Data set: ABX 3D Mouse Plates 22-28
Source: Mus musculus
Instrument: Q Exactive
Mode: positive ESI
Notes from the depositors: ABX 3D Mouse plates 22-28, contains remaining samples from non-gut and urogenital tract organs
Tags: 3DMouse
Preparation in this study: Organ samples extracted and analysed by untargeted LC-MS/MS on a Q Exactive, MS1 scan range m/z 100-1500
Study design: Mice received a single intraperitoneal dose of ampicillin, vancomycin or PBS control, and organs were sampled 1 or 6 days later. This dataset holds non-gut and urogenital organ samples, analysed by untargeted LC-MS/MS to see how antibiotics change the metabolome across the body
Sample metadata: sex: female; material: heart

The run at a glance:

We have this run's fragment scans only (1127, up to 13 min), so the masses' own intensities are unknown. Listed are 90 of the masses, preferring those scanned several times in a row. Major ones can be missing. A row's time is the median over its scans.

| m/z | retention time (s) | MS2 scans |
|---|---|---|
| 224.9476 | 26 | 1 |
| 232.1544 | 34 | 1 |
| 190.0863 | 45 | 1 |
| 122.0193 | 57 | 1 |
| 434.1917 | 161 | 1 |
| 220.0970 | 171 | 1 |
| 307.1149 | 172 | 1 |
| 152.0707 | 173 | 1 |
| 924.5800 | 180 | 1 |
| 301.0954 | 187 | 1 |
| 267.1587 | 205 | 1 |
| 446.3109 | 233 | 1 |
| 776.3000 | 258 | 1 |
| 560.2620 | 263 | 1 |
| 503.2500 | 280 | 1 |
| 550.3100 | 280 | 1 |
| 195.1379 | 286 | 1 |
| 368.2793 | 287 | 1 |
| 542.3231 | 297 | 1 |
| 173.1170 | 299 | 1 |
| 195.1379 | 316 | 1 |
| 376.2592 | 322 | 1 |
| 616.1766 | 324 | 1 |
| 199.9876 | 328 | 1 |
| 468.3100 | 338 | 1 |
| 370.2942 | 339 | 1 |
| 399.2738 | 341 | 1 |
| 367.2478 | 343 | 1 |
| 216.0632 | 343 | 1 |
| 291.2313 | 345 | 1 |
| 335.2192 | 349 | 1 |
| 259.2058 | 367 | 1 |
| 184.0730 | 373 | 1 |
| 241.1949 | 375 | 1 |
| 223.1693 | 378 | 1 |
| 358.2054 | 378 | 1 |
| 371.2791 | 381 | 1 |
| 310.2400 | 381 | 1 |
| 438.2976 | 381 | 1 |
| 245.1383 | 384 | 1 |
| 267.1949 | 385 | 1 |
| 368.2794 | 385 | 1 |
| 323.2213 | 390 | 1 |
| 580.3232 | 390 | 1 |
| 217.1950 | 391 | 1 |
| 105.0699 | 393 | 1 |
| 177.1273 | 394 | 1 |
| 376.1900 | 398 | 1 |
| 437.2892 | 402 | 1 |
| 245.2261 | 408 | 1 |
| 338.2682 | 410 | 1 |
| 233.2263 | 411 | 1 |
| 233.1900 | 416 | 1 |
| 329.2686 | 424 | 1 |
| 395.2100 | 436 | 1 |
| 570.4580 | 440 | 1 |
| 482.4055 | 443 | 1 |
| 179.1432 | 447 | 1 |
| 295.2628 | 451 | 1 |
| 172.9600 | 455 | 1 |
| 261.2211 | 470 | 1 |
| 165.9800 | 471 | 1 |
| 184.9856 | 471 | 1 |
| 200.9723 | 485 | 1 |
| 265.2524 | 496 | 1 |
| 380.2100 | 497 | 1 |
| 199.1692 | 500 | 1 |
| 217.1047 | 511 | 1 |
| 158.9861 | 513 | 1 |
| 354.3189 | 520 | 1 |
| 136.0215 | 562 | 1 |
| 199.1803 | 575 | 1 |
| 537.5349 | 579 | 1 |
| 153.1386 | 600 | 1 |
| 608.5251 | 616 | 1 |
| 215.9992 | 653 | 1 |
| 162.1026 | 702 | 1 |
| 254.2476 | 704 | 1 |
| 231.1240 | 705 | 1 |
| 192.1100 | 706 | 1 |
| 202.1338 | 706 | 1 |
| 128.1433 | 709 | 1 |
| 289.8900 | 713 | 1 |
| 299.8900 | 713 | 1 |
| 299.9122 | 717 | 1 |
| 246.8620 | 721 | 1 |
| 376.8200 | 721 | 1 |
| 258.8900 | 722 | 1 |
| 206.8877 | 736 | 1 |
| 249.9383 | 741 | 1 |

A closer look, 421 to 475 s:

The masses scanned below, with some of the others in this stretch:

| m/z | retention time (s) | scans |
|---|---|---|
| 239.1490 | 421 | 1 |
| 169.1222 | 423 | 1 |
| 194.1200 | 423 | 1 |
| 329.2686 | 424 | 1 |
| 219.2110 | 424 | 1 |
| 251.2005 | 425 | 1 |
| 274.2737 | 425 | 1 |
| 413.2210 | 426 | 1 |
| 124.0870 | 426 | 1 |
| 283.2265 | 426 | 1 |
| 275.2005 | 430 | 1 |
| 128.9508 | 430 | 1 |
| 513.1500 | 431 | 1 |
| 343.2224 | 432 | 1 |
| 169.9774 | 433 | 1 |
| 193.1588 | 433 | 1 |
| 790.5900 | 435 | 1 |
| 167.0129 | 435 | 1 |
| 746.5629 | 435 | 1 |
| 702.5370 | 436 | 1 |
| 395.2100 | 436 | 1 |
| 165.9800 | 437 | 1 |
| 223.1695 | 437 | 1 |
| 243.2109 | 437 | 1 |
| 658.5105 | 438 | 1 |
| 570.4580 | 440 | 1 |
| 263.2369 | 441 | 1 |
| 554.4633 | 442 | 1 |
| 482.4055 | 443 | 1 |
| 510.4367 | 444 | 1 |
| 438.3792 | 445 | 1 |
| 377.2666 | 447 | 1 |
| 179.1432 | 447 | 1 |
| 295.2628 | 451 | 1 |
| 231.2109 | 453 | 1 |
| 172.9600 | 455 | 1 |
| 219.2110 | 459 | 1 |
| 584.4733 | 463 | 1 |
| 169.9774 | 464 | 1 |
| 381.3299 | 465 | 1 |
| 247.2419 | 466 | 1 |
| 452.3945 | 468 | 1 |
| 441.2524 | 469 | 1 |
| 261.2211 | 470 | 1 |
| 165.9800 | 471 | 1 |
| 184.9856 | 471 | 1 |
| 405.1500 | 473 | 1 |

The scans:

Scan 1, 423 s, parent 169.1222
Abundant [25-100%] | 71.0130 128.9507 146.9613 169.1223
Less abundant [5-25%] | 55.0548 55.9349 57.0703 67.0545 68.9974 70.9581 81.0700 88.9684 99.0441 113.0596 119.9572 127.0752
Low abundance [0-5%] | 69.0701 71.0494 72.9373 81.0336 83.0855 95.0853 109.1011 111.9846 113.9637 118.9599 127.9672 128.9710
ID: C10H17O2+; most likely C10H16O2 as [M+H]+. No structure assigned. Some main peaks are unassigned, so the spectrum may be mixed.

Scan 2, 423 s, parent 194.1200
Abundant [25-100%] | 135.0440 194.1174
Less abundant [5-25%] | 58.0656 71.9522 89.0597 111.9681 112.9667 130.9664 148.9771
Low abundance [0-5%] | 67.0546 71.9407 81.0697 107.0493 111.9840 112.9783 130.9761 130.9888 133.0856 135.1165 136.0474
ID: C11H16NO2+; most likely C11H15NO2 as [M+H]+. No structure assigned. Confidence 0.83.
Peaks:
- 58.0656 C3H8N+
- 67.0546 C5H7+
- 107.0493 C7H7O+ (C4H9NO lost)
- 135.0440 C8H7O2+ (C3H9N lost)
- 194.1174 C11H16NO2+ precursor
Structure candidates for C11H15NO2 [M+H]+, most likely first:
- 0.34 Butyl 4-aminobenzoate, CCCCOC(=O)c1ccc(N)cc1
- 0.04 pentyl pyridine-4-carboxylate, CCCCCOC(=O)c1ccncc1
- 0.62 not listed

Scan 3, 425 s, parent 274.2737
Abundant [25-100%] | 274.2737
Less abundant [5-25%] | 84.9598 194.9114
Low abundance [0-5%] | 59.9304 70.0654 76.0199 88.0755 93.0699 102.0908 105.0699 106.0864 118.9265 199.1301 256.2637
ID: Ion formula C16H36NO2+; adduct and structure open.

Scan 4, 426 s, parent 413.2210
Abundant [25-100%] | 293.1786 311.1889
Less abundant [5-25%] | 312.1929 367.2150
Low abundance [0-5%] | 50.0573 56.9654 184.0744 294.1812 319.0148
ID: Ranked ion formulas (unconfirmed): C19H33N4O4S+ 0.25. Precursor loses CH2O2 to 367.2150.

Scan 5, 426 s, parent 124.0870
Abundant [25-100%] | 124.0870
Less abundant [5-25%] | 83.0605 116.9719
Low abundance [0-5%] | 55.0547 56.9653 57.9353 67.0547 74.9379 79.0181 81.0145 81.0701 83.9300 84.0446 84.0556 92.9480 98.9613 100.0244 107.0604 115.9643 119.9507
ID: Ion formula C6H10N3+; adduct and structure open.

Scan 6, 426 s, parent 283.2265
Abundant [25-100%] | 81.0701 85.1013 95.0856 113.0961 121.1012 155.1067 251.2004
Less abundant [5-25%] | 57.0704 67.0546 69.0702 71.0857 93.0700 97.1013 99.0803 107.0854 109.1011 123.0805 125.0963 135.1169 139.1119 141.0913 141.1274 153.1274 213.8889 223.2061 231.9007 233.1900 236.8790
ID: A weak lead: FA 16:2;O methyl ester, C17H30O3, [M+H]+. Confidence 0.60.
Peaks:
- 57.0704 C4H9+
- 67.0546 C5H7+
- 69.0702 C5H9+
- 71.0857 C5H11+
- 81.0701 C6H9+
- 85.1013 C6H13+
- 93.0700 C7H9+
- 95.0856 C7H11+
- 97.1013 C7H13+
- 99.0803 C6H11O+
- 107.0854 C8H11+
- 109.1011 C8H13+
- 113.0961 C7H13O+
- 121.1012 C9H13+
- 123.0805 C8H11O+
- 125.0963 C8H13O+
- 135.1169 C10H15+
- 139.1119 C9H15O+
- 141.0913 C8H13O2+
- 141.1274 C9H17O+
- 153.1274 C10H17O+
- 155.1067 C9H15O2+
- 223.2061 C15H27O+ (C2H4O2 lost)
- 233.1900 C16H25O+
- 251.2004 C16H27O2+ (CH4O lost)

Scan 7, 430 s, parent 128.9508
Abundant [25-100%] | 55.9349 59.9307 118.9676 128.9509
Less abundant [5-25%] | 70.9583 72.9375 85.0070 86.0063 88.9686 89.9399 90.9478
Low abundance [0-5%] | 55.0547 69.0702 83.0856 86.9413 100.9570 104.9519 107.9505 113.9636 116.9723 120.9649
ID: Likely inorganic or metal-containing ion. Confidence 0.80.

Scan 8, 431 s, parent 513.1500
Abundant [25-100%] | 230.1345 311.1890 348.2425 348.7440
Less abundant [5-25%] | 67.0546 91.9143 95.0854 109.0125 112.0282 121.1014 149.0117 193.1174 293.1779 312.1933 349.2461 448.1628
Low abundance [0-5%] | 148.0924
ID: By mass alone: 121.1014 C9H13+, 95.0854 C7H11+, 67.0546 C5H7+.

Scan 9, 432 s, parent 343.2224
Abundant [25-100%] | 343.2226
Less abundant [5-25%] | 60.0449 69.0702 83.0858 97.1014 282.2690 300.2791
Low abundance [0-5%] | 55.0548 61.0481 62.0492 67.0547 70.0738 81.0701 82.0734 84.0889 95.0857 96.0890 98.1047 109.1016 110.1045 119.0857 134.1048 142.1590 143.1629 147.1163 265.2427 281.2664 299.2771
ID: By mass alone: 147.1163 C11H15+, 142.1590 C9H20N+, 119.0857 C9H11+, 109.1016 C8H13+, 97.1014 C7H13+, 95.0857 C7H11+, 83.0858 C6H11+, 81.0701 C6H9+, 69.0702 C5H9+, 67.0547 C5H7+, 60.0449 C2H6NO+, 55.0548 C4H7+.

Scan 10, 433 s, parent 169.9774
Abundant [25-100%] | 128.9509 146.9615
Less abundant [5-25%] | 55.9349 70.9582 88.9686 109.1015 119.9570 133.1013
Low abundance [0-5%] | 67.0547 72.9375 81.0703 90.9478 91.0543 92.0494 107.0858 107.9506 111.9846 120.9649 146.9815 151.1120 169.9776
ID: Probably not a sample metabolite as such: iron adduct ion, FeC4H6N2O2+. Confidence 0.83.

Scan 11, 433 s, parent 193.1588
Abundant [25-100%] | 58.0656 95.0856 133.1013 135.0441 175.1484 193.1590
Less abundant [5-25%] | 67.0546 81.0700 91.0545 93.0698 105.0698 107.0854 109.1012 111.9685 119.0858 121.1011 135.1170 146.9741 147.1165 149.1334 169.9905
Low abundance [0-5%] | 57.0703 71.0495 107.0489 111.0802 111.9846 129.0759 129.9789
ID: C13H21O+; most likely C13H20O as [M+H]+. No structure assigned. Confidence 0.80.
Peaks:
- 67.0546 C5H7+
- 71.0495 C4H7O+
- 81.0700 C6H9+
- 91.0545 C7H7+
- 93.0698 C7H9+
- 95.0856 C7H11+ (C6H10O lost)
- 105.0698 C8H9+ (C5H12O lost)
- 107.0854 C8H11+ (C5H10O lost)
- 109.1012 C8H13+ (C5H8O lost)
- 111.0802 C7H11O+ (C6H10 lost)
- 119.0858 C9H11+ (C4H10O lost)
- 121.1011 C9H13+ (C4H8O lost)
- 133.1013 C10H13+ (C3H8O lost)
- 135.1170 C10H15+ (C3H6O lost)
- 147.1165 C11H15+ (C2H6O lost)
- 149.1334 C11H17+ (C2H4O lost)
- 175.1484 C13H19+ (H2O lost)
- 193.1590 C13H21O+ precursor

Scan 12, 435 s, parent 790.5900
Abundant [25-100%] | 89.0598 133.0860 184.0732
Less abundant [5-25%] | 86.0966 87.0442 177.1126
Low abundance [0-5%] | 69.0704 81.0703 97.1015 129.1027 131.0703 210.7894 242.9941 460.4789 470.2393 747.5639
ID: By mass alone: 133.0860 C6H13O3+, 89.0598 C4H9O2+, 87.0442 C4H7O2+, 86.0966 C5H12N+. Commonly read as 133.0860 (polyethylene glycol unit), 89.0598 (polyethylene glycol unit), though other structures fit.

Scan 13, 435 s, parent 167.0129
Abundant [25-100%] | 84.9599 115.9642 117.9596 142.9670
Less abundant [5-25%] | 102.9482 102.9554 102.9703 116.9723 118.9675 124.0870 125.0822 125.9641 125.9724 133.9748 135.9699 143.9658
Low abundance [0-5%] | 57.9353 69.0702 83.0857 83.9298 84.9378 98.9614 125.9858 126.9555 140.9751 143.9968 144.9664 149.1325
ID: Likely inorganic or metal-containing ion. Confidence 0.80.

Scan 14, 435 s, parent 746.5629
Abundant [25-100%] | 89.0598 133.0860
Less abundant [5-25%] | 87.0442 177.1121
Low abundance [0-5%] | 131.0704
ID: C37H80NO13+; most likely C37H76O13 as [M+NH4]+. No structure assigned. Confidence 0.90. Likely class: Organooxygen compounds.
Peaks:
- 87.0442 C4H7O2+
- 89.0598 C4H9O2+
- 131.0704 C6H11O3+
- 133.0860 C6H13O3+
- 177.1121 C8H17O4+
Structure candidates for C37H76O13 [M+NH4]+, most likely first:
- 0.46 CCCCCCCCCCCCCOCCOCCOCCOCCOCCOCCOCCOCCOCCOCCOCCOCCO
- 0.04 CC(C)CCCCCCCCCCOCCOCCOCCOCCOCCOCCOCCOCCOCCOCCOCCOCCO
- 0.50 not listed

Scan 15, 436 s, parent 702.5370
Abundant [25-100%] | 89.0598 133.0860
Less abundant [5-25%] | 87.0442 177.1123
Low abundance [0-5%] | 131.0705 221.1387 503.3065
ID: C35H76NO12+; most likely C35H72O12 as [M+NH4]+. No structure assigned. Confidence 0.86. Likely class: Organooxygen compounds.
Peaks:
- 87.0442 C4H7O2+
- 89.0598 C4H9O2+
- 133.0860 C6H13O3+
- 177.1123 C8H17O4+
Structure candidates for C35H72O12 [M+NH4]+, most likely first:
- 0.46 CCCCCCCCCCCCCOCCOCCOCCOCCOCCOCCOCCOCCOCCOCCOCCO
- 0.04 CC(C)CCCCCCCCCCOCCOCCOCCOCCOCCOCCOCCOCCOCCOCCOCCO
- 0.50 not listed

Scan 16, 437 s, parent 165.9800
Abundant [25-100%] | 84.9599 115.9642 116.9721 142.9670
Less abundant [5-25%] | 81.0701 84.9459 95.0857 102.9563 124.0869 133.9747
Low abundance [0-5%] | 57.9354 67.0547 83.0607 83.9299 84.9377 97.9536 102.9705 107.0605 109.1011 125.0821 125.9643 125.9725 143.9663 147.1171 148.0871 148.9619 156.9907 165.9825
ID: Likely inorganic or metal-containing ion. Confidence 0.80.

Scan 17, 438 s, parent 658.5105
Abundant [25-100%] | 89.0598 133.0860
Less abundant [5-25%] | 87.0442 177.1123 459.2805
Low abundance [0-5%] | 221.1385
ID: C33H72NO11+; most likely C33H68O11 as [M+NH4]+. No structure assigned. Confidence 0.78. Likely class: Organooxygen compounds.
Peaks:
- 87.0442 C4H7O2+
- 89.0598 C4H9O2+
- 133.0860 C6H13O3+
- 177.1123 C8H17O4+
- 459.2805 C20H43O11+
Structure candidates for C33H68O11 [M+NH4]+, most likely first:
- 0.23 C13-Alcohol-10-ethoxylate, CCCCCCCCCCCCCOCCOCCOCCOCCOCCOCCOCCOCCOCCOCCO
- 0.20 CCCCCCCCCCCC(C)OCCOCCOCCOCCOCCOCCOCCOCCOCCOCCO
- 0.05 CC(C)CCCCCCCCCCOCCOCCOCCOCCOCCOCCOCCOCCOCCOCCO
- 0.52 not listed

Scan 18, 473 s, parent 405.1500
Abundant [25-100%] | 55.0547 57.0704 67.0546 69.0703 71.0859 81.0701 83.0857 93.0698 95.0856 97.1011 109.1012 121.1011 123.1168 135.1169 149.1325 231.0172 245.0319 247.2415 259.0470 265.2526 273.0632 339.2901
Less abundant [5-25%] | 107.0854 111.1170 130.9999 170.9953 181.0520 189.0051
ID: Ranked ion formulas (unconfirmed): C16H25N2O10+ 0.42. By mass alone: 149.1325 C11H17+, 135.1169 C10H15+, 123.1168 C9H15+, 121.1011 C9H13+, 111.1170 C8H15+, 109.1012 C8H13+, 107.0854 C8H11+, 97.1011 C7H13+, 95.0856 C7H11+, 93.0698 C7H9+, 83.0857 C6H11+, 81.0701 C6H9+, 71.0859 C5H11+, 69.0703 C5H9+, 67.0546 C5H7+, 57.0704 C4H9+, 55.0547 C4H7+.

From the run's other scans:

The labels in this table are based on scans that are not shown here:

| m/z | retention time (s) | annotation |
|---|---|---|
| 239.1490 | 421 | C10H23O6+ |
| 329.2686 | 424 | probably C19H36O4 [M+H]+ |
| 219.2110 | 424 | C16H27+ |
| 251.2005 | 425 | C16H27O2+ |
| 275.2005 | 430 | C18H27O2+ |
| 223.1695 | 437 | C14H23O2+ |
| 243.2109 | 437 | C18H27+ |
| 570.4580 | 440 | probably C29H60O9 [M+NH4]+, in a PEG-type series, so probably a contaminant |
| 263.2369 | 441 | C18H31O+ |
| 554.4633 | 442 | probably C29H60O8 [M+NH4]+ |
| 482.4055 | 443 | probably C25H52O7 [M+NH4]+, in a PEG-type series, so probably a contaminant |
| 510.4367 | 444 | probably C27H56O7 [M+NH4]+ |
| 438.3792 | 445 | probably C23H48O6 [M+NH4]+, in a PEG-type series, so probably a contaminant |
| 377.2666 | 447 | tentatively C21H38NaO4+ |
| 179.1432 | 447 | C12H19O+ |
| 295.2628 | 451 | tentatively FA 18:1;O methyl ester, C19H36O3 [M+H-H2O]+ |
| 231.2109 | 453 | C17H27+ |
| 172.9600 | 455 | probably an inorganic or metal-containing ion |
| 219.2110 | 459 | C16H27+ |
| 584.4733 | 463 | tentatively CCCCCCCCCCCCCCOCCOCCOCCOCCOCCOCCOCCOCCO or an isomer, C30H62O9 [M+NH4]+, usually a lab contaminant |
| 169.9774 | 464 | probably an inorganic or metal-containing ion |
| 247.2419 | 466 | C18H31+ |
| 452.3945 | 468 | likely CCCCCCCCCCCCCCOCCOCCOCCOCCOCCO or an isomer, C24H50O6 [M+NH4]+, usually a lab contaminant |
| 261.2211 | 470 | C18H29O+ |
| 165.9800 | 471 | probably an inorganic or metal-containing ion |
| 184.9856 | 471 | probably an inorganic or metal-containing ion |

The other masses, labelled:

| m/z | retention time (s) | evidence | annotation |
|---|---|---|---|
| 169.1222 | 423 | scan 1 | probably C10H16O2 [M+H]+ (the spectrum may be mixed) |
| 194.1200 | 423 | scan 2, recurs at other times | probably C11H15NO2 [M+H]+ (perhaps background, or a peak's tail) |
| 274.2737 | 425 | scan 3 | probably C16H36NO2+ |
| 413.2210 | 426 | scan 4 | unlabelled |
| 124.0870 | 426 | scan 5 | probably C6H10N3+ |
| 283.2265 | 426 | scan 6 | tentatively FA 16:2;O methyl ester, C17H30O3 [M+H]+ |
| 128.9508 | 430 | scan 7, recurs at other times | probably an inorganic or metal-containing ion (perhaps background, or a peak's tail) |
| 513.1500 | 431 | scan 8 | unlabelled |
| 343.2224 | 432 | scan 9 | unlabelled |
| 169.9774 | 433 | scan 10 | probably an iron adduct ion |
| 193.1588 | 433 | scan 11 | probably C13H20O [M+H]+ |
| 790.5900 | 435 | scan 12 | unlabelled |
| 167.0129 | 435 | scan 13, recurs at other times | probably an inorganic or metal-containing ion (perhaps background, or a peak's tail) |
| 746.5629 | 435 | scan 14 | probably C37H76O13 [M+NH4]+ |
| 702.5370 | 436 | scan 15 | probably C35H72O12 [M+NH4]+ |
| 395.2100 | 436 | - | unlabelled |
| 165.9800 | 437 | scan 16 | probably an inorganic or metal-containing ion |
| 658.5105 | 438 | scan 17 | probably C33H68O11 [M+NH4]+ |
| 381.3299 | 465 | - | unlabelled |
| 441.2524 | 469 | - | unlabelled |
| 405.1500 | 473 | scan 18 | unlabelled |